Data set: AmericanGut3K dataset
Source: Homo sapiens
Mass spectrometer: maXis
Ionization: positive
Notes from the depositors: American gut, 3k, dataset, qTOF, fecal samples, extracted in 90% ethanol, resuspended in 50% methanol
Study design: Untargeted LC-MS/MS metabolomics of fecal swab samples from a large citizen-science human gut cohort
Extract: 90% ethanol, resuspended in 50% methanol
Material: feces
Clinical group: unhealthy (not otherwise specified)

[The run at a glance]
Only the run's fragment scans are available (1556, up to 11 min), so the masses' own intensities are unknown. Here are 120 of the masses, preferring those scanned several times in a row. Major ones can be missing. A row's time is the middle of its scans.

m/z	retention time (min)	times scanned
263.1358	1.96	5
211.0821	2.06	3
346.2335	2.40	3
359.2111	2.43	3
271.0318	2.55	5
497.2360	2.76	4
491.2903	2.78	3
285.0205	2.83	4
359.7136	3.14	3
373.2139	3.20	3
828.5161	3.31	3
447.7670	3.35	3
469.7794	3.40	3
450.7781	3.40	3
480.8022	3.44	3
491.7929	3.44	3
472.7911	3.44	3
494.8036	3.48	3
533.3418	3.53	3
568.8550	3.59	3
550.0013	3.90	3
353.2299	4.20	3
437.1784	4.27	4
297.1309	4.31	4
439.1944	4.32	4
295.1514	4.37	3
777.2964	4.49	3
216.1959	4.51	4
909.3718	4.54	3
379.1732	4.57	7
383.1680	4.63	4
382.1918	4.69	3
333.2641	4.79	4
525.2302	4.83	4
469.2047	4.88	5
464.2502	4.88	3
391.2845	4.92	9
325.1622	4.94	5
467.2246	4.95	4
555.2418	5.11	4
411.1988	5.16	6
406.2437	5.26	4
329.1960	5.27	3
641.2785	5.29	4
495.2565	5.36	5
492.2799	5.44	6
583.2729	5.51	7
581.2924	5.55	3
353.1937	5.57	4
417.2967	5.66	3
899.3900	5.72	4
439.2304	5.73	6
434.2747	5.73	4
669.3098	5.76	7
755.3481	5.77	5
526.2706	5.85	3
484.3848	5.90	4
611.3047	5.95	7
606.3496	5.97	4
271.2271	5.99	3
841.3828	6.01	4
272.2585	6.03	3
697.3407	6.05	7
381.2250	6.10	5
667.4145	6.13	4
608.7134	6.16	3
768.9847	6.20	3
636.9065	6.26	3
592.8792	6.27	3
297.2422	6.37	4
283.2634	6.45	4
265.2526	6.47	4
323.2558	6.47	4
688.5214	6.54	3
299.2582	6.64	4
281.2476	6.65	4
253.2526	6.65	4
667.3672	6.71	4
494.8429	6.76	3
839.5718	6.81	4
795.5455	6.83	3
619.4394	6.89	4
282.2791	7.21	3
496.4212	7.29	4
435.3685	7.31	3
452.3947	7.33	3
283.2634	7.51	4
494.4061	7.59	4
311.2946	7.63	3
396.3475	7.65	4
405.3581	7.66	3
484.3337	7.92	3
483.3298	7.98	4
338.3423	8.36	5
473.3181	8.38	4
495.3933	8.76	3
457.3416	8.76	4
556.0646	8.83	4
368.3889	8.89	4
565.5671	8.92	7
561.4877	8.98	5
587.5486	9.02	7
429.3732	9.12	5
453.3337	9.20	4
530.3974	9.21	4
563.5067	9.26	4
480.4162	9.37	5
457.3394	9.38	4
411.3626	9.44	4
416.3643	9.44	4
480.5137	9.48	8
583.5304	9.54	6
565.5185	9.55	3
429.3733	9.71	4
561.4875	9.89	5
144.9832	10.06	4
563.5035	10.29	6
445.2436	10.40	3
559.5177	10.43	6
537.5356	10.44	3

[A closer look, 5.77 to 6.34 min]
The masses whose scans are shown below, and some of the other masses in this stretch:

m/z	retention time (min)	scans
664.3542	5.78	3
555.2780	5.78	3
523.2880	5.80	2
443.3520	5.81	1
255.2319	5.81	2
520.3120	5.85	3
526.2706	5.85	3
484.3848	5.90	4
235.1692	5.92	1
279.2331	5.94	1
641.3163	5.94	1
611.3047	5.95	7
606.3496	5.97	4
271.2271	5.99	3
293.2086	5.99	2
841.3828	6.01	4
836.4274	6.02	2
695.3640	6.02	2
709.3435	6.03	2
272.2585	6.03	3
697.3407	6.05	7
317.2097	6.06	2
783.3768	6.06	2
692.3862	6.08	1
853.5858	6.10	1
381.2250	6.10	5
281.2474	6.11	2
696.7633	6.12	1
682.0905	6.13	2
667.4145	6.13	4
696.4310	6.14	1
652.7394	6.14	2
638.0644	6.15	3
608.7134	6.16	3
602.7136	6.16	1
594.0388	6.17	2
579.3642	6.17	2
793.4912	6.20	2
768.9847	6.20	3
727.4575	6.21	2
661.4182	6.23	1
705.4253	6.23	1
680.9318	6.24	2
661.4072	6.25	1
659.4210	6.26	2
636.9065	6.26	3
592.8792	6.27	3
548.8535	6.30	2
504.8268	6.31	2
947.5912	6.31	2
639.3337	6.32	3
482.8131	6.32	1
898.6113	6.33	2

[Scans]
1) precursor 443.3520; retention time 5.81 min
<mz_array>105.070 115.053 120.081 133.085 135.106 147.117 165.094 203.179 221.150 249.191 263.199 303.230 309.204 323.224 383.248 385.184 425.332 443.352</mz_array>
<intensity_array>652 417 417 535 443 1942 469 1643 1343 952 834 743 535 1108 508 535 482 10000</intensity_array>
Low-mass fragments fit 147.117 C11H15+, 120.081 C8H10N+, 105.070 C8H9+.

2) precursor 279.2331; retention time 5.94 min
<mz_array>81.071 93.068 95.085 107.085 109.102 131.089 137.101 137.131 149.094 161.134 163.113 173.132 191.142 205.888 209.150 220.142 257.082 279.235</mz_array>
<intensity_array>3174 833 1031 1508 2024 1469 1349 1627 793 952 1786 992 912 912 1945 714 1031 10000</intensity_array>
Low-mass fragments fit 109.102 C8H13+, 107.085 C8H11+, 95.085 C7H11+, 81.071 C6H9+.

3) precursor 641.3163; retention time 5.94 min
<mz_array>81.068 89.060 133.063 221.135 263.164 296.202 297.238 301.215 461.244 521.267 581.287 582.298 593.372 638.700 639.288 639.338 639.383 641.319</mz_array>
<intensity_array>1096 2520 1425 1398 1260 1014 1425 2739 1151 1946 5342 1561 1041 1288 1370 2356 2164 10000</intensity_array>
Low-mass fragments fit 89.060 C4H9O2+.

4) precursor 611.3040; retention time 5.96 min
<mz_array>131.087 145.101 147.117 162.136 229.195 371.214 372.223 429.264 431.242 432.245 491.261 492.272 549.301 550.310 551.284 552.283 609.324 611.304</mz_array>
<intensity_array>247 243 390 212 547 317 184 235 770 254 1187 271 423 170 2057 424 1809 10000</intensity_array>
Tentative composition C29H48NaO12+. This scan alone may not settle the call. (p = 0.88).
Assigned peaks:
145.101 = C11H13+
147.117 = C11H15+
229.195 = C17H25+
429.264 = C26H37O5+
431.242 = C23H36NaO6+
549.301 = C28H46NaO9+
611.304 = C29H48NaO12+ precursor

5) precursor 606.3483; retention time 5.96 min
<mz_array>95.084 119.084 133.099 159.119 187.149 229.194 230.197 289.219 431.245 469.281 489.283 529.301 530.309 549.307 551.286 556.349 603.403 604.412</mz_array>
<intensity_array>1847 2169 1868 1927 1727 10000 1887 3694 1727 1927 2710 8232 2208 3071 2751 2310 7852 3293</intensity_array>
Composition C29H52NO12+; not identified further. This scan alone may not settle the call.

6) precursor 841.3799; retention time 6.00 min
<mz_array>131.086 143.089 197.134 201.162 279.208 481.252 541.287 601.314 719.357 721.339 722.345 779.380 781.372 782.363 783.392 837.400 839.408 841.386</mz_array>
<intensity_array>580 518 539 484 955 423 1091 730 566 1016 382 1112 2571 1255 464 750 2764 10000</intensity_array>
Tentative composition C41H54N8NaO10+. This scan alone may not settle the call. (p = 0.70).
Assigned peaks:
131.086 = C10H11+
781.372 = C40H52N7NaO8+•
782.363 = C40H51N6NaO9+•
783.392 = C40H54N7NaO8+•
841.386 = C41H54N8NaO10+ precursor

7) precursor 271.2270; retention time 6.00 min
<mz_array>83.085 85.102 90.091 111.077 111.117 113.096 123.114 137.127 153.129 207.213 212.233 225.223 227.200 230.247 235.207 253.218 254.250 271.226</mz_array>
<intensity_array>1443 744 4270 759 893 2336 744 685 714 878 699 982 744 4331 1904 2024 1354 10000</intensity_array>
Tentative composition C16H31O3+.

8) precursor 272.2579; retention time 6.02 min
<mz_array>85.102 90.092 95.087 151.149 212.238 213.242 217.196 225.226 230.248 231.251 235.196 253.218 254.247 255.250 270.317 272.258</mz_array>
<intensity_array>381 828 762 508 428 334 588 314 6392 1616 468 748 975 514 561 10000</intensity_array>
Ion C16H34NO2+, likely [M+H]+ of C16H33NO2; structure open. (p = 0.74).
Assigned peaks:
85.102 = C6H13+
90.092 = C4H12NO+
212.238 = C14H30N+
230.248 = C14H32NO+
254.247 = C16H32NO+
272.258 = C16H34NO2+ precursor

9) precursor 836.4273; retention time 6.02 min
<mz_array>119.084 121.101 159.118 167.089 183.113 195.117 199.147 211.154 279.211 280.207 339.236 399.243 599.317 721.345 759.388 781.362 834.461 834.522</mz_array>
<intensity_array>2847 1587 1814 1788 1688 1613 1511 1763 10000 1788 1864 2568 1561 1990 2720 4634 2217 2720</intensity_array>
Tentative composition C39H66NO18+.

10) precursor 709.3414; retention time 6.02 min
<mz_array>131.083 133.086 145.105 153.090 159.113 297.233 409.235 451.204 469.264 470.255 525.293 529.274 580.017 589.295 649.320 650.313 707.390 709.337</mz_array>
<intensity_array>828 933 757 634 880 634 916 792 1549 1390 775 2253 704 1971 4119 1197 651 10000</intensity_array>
Tentative composition C34H54NaO14+. This scan alone may not settle the call. (p = 0.72).
Assigned peaks:
133.086 = C6H13O3+
409.235 = C24H34NaO4+
451.204 = C16H35O14+
469.264 = C21H41O11+
525.293 = C24H45O12+
529.274 = C28H42NaO8+
589.295 = C30H46NaO10+
649.320 = C32H50NaO12+
709.337 = C34H54NaO14+ precursor

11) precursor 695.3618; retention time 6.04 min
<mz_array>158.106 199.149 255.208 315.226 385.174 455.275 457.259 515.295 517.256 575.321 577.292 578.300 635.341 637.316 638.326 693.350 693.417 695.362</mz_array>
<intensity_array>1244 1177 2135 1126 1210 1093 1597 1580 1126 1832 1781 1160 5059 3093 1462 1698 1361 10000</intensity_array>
Tentative composition C36H55O13+. This scan alone may not settle the call.

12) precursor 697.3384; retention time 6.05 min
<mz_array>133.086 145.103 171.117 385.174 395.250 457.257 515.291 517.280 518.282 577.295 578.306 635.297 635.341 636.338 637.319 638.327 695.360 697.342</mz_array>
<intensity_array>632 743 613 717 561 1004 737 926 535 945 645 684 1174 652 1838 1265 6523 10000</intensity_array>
Tentative composition C33H54NaO14+. This scan alone may not settle the call.

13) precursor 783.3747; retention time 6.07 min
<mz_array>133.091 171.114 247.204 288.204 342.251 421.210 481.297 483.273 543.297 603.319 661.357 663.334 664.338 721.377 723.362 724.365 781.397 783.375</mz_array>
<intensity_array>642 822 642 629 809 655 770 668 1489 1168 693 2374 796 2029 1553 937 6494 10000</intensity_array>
Not annotated.

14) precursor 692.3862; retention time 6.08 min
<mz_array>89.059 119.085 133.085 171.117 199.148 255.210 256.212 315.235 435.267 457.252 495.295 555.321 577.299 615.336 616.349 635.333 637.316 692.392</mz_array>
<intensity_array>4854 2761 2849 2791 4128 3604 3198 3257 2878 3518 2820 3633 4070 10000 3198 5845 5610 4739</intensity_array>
Tentative composition C33H58NO14+. This scan alone may not settle the call. (p = 0.80).
Assigned peaks:
89.059 = C4H9O2+
119.085 = C9H11+
133.085 = C6H13O3+
171.117 = C13H15+
199.148 = C15H19+
255.210 = C19H27+
495.295 = C27H43O8+
577.299 = C31H45O10+
615.336 = C31H51O12+
692.392 = C33H58NO14+ precursor

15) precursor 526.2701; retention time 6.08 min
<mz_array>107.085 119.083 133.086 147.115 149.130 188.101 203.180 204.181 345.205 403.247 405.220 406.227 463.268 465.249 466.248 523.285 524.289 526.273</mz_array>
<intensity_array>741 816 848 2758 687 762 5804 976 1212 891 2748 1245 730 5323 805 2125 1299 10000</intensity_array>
Losses from the precursor: C2H4O2 to 466.248. Low-mass fragments fit 133.086 C6H13O3+, 107.085 C8H11+.

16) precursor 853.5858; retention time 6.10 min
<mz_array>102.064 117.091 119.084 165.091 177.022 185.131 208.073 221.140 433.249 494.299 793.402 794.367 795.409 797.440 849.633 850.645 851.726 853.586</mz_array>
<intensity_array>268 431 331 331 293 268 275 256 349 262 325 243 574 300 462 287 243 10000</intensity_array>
Tentative composition C42H86NaO15+. Another ion of the same compound would help confirm this.

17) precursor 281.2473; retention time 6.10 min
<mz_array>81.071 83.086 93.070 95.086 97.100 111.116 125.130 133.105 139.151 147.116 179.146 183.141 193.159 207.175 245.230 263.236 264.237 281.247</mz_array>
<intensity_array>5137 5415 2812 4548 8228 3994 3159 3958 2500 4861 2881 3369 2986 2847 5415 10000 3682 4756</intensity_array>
Ion C18H33O2+, likely [M+H]+ of C18H32O2; structure open.

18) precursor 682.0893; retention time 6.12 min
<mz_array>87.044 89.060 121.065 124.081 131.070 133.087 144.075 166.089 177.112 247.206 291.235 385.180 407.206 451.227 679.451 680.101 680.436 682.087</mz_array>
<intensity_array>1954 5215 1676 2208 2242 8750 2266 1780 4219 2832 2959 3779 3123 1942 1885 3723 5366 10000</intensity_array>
Low-mass fragments fit 133.087 C6H13O3+, 121.065 C8H9O+, 89.060 C4H9O2+, 87.044 C4H7O2+.

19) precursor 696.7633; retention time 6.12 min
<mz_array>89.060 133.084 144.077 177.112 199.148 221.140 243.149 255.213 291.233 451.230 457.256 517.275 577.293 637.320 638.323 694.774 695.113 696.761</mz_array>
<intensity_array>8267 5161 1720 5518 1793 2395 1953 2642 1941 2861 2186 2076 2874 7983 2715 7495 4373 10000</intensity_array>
Low-mass fragments fit 89.060 C4H9O2+.

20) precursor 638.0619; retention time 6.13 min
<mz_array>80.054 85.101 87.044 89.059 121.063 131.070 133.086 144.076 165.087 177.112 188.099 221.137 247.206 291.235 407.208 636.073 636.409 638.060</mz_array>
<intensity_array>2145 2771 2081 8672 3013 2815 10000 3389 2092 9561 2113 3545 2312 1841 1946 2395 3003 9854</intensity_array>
Low-mass fragments fit 144.076 C5H10N3O2+, 89.059 C4H9O2+, 87.044 C4H7O2+, 85.101 C6H13+.

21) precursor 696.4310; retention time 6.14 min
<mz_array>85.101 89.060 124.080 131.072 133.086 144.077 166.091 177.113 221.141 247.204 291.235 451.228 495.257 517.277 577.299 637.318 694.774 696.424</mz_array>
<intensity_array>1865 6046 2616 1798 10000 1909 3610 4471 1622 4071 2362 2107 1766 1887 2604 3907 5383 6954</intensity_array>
Low-mass fragments fit 133.086 C6H13O3+, 89.060 C4H9O2+, 85.101 C6H13+.

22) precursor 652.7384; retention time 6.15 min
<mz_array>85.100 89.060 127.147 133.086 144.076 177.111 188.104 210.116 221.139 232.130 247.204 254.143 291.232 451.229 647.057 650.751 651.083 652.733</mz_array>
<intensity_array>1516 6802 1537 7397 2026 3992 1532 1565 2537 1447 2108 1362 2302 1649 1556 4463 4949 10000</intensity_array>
Low-mass fragments fit 144.076 C5H10N3O2+, 127.147 C9H19+, 89.060 C4H9O2+, 85.100 C6H13+.

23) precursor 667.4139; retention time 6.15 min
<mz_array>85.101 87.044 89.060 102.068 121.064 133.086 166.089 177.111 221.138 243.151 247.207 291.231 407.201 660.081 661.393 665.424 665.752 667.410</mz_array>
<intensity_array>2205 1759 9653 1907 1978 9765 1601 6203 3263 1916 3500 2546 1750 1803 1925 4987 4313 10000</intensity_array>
Low-mass fragments fit 89.060 C4H9O2+, 87.044 C4H7O2+, 85.101 C6H13+.

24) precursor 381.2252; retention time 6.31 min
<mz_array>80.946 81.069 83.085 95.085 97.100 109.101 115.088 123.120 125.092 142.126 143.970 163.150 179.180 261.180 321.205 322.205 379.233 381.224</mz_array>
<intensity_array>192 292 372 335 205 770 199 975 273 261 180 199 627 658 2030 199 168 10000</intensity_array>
Tentative composition C19H34NaO6+. (p = 0.59).
Assigned peaks:
81.069 = C6H9+
83.085 = C6H11+
95.085 = C7H11+
97.100 = C7H13+
109.101 = C8H13+
179.180 = C13H23+
321.205 = C17H30NaO4+
381.224 = C19H34NaO6+ precursor

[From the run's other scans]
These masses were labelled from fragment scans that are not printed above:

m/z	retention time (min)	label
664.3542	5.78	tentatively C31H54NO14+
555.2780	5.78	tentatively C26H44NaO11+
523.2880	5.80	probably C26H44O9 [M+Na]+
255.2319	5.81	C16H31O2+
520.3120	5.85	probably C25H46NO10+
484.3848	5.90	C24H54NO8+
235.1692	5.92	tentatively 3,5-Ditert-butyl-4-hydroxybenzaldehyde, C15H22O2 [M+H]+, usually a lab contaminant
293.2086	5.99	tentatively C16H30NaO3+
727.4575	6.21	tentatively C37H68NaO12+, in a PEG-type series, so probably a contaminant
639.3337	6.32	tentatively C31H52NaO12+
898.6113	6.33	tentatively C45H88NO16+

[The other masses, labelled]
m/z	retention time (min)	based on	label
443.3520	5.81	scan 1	unknown
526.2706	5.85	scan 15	unknown
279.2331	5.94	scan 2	unknown
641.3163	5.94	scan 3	unknown
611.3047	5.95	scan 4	tentatively C29H48NaO12+
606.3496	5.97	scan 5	probably C29H52NO12+
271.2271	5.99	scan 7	tentatively C16H31O3+
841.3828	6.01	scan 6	tentatively C41H54N8NaO10+
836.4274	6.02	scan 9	tentatively C39H66NO18+
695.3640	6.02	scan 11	tentatively C36H55O13+
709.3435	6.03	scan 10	tentatively C34H54NaO14+
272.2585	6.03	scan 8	probably C16H33NO2 [M+H]+
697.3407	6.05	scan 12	tentatively C33H54NaO14+
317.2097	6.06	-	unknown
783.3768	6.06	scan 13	unknown
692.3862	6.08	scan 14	tentatively C33H58NO14+
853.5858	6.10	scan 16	tentatively C42H86NaO15+
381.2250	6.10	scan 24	tentatively C19H34NaO6+
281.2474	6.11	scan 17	probably C18H32O2 [M+H]+
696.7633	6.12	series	likely a PEG-type polymer or detergent, one of a series with steps of C2H4O
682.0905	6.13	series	likely a PEG-type polymer or detergent, one of a series with steps of C2H4O
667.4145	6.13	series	likely a PEG-type polymer or detergent, one of a series with steps of C2H4O
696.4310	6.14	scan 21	unknown
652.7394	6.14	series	likely a PEG-type polymer or detergent, one of a series with steps of C2H4O
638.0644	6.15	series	likely a PEG-type polymer or detergent, one of a series with steps of C2H4O
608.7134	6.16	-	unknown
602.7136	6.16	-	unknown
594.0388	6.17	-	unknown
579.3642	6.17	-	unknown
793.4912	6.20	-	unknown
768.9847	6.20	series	likely a PEG-type polymer or detergent, one of a series with steps of C2H4O
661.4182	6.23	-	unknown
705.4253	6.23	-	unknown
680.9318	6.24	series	likely a PEG-type polymer or detergent, one of a series with steps of C2H4O
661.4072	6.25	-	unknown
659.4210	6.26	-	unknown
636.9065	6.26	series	likely a PEG-type polymer or detergent, one of a series with steps of C2H4O
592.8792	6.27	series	likely a PEG-type polymer or detergent, one of a series with steps of C2H4O
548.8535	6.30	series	likely a PEG-type polymer or detergent, one of a series with steps of C2H4O
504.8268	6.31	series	likely a PEG-type polymer or detergent, one of a series with steps of C2H4O
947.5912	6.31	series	likely a PEG-type polymer or detergent, one of a series with steps of C2H4O
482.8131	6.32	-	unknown